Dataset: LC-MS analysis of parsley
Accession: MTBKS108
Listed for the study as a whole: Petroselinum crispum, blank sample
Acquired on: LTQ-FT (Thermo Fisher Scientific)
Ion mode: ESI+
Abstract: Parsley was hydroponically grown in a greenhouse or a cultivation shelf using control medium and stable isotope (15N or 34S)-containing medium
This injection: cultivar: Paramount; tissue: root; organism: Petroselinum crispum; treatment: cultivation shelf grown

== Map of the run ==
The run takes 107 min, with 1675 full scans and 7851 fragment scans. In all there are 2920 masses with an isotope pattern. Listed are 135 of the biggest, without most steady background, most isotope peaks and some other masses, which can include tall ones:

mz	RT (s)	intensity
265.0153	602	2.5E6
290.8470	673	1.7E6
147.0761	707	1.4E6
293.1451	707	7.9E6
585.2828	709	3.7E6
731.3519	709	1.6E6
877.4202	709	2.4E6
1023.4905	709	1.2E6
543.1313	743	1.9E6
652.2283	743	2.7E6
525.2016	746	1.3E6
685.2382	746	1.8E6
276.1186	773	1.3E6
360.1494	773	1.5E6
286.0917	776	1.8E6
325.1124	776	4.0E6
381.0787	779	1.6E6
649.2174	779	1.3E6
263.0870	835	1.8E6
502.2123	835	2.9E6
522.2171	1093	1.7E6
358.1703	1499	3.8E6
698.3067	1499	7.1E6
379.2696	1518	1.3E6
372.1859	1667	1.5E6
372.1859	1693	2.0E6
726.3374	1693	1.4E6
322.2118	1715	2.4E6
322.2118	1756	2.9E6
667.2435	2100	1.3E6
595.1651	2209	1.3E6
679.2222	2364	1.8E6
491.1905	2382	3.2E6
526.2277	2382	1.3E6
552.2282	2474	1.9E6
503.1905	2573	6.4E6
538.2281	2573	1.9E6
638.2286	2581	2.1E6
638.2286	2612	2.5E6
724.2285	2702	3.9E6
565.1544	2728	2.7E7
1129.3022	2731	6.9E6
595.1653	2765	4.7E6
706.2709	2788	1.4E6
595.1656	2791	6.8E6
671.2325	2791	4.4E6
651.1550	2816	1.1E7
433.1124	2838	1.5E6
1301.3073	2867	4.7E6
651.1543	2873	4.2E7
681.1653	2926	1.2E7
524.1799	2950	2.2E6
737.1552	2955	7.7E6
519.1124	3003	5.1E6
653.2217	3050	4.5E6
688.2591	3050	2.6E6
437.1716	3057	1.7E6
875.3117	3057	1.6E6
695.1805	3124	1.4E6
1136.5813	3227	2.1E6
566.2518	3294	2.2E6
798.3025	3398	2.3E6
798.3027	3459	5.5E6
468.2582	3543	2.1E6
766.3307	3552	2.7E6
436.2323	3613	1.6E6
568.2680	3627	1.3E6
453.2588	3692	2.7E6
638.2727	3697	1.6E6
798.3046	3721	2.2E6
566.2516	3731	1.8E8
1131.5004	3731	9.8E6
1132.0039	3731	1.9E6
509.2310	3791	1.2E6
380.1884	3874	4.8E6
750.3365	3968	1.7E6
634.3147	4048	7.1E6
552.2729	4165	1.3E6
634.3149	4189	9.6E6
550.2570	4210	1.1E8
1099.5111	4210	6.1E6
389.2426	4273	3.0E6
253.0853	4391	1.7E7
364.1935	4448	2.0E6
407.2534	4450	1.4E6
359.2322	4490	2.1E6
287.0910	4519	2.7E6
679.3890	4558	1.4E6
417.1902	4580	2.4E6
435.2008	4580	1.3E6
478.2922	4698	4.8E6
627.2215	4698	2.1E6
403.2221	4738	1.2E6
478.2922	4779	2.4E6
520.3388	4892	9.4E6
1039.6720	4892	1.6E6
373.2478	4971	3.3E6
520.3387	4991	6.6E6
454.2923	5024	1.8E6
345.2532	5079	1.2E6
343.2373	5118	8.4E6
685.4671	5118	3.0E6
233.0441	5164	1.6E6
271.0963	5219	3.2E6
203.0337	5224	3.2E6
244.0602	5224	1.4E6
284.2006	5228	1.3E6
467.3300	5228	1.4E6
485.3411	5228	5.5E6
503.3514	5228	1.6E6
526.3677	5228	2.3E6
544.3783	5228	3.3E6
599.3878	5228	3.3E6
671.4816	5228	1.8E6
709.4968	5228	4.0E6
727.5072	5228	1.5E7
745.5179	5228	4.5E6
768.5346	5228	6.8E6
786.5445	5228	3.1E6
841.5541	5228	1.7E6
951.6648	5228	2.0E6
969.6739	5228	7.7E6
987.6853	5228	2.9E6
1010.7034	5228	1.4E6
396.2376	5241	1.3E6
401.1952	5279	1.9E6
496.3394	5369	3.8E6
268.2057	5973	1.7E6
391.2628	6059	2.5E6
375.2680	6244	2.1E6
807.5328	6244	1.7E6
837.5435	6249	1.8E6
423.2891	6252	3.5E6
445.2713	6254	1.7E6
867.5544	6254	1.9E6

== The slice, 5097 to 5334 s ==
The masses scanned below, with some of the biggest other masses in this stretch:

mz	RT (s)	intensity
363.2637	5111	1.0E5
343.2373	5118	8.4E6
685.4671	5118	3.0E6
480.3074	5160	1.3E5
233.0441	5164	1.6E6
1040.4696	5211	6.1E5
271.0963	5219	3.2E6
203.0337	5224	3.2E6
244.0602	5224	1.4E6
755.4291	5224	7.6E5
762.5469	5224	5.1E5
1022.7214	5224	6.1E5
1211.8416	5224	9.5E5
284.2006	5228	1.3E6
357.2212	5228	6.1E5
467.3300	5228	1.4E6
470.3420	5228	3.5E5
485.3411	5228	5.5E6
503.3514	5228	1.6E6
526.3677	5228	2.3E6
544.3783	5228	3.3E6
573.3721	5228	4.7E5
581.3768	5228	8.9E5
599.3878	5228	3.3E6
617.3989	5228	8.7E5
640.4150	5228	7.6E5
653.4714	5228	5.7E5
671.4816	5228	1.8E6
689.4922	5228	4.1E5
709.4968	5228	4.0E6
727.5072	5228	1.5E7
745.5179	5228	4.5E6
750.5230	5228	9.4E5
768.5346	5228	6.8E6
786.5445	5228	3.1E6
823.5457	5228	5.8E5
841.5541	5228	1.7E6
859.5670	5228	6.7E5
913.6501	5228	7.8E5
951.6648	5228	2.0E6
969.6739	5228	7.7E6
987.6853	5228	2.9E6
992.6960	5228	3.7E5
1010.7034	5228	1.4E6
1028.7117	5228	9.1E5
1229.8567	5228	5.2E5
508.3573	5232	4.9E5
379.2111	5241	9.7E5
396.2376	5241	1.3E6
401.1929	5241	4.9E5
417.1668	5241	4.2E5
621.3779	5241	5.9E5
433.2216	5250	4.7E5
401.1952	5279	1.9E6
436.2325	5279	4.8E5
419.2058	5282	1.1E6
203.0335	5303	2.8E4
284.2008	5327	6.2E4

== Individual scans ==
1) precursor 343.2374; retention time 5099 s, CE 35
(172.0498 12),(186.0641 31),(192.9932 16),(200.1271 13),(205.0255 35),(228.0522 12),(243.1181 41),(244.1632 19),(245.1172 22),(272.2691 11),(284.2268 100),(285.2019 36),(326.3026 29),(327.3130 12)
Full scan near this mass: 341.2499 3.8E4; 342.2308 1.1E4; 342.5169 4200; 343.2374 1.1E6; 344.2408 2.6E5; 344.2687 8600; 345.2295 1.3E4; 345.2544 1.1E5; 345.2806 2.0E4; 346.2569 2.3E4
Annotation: No formula scored well. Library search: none.

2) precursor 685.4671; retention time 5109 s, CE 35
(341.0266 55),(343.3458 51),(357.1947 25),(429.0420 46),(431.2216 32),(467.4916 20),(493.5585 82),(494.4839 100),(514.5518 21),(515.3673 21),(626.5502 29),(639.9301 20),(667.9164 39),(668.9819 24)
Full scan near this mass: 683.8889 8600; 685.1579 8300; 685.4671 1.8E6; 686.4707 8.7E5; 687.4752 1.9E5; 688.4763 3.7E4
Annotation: Candidate ion formulas, none certain: C35H71KN2O6P+, score 0.08. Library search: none.

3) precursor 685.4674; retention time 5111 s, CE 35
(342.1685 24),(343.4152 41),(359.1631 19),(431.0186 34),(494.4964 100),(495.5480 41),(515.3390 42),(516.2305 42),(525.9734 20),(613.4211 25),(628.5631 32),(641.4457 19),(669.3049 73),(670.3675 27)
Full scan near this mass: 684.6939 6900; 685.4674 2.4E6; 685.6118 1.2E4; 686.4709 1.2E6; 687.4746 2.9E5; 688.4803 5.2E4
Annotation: Ion formula probably C41H65O8+. Much of the strong signal is not assigned to this ion.

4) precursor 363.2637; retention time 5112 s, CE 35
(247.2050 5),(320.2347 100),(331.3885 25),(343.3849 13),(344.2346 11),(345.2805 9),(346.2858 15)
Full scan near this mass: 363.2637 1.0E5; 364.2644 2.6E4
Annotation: Ion formula probably C21H35N2O3+.
Peaks: 247.2050 C17H27O+ | 320.2347 C20H32O3+•

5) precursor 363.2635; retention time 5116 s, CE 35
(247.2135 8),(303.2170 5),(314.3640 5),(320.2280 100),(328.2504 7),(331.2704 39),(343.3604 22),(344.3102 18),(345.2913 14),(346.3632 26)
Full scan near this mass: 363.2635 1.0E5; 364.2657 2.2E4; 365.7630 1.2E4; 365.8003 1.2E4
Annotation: Ion formula probably C21H35N2O3+. This scan alone may not settle the call. Much of the strong signal is not assigned to this ion.

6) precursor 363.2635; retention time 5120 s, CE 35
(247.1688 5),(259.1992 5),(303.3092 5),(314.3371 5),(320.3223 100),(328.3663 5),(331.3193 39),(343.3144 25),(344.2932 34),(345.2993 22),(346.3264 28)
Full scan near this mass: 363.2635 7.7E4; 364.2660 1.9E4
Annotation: Ion formula probably C21H35N2O3+. This scan alone may not settle the call. Much of the strong signal is not assigned to this ion.

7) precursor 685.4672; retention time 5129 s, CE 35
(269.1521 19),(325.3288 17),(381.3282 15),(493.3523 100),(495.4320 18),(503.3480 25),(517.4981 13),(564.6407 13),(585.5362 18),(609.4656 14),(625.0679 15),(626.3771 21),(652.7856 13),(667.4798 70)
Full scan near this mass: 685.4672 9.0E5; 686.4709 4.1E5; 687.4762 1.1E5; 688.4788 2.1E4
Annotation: Ion formula probably C41H65O8+. This scan alone may not settle the call. Much of the strong signal is not assigned to this ion.

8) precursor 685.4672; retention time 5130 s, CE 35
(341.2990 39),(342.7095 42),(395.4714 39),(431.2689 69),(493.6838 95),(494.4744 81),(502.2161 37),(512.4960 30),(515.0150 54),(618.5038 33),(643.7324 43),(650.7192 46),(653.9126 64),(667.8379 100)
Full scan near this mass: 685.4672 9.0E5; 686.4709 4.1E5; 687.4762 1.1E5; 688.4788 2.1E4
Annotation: Ion formula probably C41H65O8+. Much of the strong signal is not assigned to this ion.

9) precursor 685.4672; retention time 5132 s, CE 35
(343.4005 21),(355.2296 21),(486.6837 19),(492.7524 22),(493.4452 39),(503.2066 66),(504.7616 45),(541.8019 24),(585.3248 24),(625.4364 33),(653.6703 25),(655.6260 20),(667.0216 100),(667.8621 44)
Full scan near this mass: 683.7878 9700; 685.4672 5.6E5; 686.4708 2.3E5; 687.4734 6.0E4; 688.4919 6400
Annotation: Ion formula probably C41H65O8+. This scan alone may not settle the call. Much of the strong signal is not assigned to this ion.

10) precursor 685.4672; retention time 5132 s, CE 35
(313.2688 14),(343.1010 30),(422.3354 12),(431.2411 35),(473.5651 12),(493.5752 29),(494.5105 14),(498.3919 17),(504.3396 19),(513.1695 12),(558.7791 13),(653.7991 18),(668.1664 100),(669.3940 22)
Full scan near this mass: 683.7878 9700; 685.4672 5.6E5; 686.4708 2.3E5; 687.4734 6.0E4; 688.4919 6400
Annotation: Ion formula probably C41H65O8+. This scan alone may not settle the call. Much of the strong signal is not assigned to this ion.

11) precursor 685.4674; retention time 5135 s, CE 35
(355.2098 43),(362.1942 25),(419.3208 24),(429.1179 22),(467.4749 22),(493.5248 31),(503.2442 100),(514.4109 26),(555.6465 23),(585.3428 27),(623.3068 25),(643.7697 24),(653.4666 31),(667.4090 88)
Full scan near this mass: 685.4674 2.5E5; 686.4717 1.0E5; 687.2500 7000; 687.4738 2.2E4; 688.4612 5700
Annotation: Ion formula probably C41H65O8+. Much of the strong signal is not assigned to this ion.

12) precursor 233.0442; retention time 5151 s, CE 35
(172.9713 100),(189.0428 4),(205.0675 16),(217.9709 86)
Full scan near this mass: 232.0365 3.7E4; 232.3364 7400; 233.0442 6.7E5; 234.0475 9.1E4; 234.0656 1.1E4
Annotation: Reads as inorganic or metal-containing ion. This scan alone may not settle the call.

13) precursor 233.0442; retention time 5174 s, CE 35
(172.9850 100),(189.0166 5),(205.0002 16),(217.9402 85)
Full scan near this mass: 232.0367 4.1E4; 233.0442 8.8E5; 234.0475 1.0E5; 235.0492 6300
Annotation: Reads as inorganic or metal-containing ion.

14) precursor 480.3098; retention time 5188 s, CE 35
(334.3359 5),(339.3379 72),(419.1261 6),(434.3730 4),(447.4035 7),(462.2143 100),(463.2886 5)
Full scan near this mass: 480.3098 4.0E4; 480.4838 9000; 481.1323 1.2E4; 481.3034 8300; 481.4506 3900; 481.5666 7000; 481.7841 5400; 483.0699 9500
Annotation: Ion formula probably C23H47NO7P+. This scan alone may not settle the call. Much of the strong signal is not assigned to this ion.

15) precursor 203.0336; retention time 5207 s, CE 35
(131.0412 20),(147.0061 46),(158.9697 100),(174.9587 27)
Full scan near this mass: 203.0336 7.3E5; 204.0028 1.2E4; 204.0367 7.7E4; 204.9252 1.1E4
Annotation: Ion formula C11H7O4+; adduct and structure open. This scan alone may not settle the call. Much of the strong signal is not assigned to this ion.

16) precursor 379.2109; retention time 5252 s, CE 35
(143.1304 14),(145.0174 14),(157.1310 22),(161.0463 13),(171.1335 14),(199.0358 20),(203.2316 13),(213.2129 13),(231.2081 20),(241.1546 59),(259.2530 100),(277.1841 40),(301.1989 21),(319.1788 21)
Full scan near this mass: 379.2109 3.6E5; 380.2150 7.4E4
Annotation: Ion formula probably C21H31O6+. This scan alone may not settle the call. Much of the strong signal is not assigned to this ion.

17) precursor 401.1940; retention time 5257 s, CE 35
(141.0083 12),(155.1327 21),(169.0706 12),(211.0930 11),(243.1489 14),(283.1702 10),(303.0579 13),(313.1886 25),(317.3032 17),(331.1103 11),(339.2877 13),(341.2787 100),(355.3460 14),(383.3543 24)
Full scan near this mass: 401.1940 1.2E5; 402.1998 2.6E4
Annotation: Ion formula probably C21H30NaO6+. This ion alone may not settle the call. Much of the strong signal is not assigned to this ion.

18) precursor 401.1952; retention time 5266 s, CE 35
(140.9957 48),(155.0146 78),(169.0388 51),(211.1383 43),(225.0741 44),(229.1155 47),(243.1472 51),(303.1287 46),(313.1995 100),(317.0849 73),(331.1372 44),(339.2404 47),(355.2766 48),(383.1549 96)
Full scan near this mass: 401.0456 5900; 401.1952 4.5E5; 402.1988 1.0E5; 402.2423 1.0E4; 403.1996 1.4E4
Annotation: No formula scored well. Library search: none.

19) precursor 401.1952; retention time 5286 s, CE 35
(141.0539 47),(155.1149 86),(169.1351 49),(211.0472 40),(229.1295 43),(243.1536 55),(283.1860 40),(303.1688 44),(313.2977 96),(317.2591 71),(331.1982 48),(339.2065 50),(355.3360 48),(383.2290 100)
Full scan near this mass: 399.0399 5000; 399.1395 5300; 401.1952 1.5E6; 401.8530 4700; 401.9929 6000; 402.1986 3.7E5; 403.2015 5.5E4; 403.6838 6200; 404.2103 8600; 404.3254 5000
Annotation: No formula scored well. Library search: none.

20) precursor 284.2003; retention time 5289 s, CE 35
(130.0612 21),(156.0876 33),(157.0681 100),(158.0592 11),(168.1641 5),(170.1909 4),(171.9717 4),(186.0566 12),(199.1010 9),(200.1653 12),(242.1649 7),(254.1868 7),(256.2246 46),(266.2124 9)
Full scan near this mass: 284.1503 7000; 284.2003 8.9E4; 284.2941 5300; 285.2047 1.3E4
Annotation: Ion formula probably C19H26NO+. This scan alone may not settle the call. Much of the strong signal is not assigned to this ion.

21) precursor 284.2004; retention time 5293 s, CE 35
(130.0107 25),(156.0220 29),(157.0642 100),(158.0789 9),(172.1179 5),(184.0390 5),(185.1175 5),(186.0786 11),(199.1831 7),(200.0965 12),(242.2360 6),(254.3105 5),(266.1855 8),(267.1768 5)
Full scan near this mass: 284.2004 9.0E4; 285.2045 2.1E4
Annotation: Ion formula probably C19H26NO+. Class: Naphthalenes.
Ranked candidates for C19H25NO [M+H]+: levallorphan, C=CCN1CCC23CCCCC2C1Cc1ccc(O)cc13: 0.24 | something else: 0.76
Peaks: 157.0642 C11H9O+

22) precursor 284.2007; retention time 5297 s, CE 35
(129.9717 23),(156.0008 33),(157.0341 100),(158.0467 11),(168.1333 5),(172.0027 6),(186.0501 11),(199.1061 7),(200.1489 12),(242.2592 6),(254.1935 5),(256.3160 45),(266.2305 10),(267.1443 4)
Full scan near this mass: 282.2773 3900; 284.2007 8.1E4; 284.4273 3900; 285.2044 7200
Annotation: Ion formula probably C19H26NO+. This scan alone may not settle the call. Much of the strong signal is not assigned to this ion.

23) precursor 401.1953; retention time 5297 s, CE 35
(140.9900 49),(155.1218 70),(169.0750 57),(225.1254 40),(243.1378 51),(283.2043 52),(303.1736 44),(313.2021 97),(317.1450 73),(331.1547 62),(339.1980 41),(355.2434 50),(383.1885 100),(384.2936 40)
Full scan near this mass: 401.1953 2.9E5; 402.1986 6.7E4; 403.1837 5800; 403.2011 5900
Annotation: Ion formula probably C23H29O6+. Much of the strong signal is not assigned to this ion.

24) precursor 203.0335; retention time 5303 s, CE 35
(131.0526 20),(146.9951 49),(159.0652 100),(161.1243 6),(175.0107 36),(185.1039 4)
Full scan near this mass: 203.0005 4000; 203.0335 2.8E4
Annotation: Reads as inorganic or metal-containing ion. This scan alone may not settle the call.

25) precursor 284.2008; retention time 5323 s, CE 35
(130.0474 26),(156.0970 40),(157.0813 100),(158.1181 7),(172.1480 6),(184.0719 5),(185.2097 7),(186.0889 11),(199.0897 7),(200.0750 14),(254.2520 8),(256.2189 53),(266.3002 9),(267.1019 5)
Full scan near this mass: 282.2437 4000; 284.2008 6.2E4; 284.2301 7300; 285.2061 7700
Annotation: Ion formula probably C19H26NO+. This scan alone may not settle the call. Much of the strong signal is not assigned to this ion.

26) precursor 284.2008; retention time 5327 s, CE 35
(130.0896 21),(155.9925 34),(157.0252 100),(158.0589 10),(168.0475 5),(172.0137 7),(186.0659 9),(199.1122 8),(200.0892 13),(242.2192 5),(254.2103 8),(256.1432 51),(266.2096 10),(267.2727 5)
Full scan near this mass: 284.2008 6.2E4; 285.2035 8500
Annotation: Ion formula probably C19H26NO+. This scan alone may not settle the call. Much of the strong signal is not assigned to this ion.

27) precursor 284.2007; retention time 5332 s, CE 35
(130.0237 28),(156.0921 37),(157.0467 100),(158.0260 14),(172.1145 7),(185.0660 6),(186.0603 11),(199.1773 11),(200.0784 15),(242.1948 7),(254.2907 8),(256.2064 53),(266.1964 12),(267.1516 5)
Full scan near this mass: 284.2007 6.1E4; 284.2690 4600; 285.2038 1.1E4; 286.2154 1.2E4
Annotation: Ion formula probably C19H26NO+. This scan alone may not settle the call. Much of the strong signal is not assigned to this ion.

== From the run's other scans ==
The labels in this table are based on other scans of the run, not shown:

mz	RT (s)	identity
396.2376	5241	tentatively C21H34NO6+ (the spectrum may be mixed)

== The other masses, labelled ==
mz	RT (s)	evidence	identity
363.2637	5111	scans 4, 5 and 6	tentatively C21H35N2O3+
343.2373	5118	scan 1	unassigned
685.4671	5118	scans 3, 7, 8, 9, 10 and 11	tentatively C41H65O8+ (the spectrum may be mixed)
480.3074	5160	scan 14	tentatively C23H47NO7P+ (the spectrum may be mixed)
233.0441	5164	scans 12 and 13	probably an inorganic or metal-containing ion
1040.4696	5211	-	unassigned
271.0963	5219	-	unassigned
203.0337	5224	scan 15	probably C11H7O4+ (the spectrum may be mixed)
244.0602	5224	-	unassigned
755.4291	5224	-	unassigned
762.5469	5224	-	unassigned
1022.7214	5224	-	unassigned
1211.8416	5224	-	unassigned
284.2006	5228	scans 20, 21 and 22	tentatively C19H26NO+ (the spectrum may be mixed)
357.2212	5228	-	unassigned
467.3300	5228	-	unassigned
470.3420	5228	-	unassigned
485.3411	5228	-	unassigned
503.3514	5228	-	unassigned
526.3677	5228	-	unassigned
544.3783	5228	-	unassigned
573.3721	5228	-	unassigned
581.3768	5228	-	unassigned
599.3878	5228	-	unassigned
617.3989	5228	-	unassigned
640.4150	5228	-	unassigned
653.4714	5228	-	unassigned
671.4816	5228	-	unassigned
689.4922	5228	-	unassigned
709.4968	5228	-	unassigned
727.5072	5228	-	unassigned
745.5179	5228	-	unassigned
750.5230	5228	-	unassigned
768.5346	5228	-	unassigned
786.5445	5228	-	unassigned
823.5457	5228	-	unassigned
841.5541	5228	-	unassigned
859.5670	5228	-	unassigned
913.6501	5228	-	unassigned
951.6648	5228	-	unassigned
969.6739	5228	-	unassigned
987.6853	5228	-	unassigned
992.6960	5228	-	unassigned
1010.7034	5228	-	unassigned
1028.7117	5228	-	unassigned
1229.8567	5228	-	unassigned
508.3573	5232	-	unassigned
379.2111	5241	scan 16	tentatively C21H31O6+ (the spectrum may be mixed), which with 401.1929 and 417.1668 fits [M+H]+ of C21H30O6
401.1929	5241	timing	probably [M+Na]+ of the molecule that gives 379.2111 (tentatively C21H30O6)
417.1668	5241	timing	probably [M+K]+ of the molecule that gives 379.2111 (tentatively C21H30O6)
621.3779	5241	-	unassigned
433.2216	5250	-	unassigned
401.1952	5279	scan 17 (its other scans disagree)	tentatively C21H30NaO6+ (the spectrum may be mixed)
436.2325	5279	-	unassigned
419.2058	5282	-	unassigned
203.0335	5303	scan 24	probably an inorganic or metal-containing ion
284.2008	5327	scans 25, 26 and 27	tentatively C19H26NO+ (the spectrum may be mixed)

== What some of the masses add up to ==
- At 5241 s, 3 masses probably come from one molecule, C21H30O6: 379.2111 [M+H]+, 401.1929 [M+Na]+ and 417.1668 [M+K]+.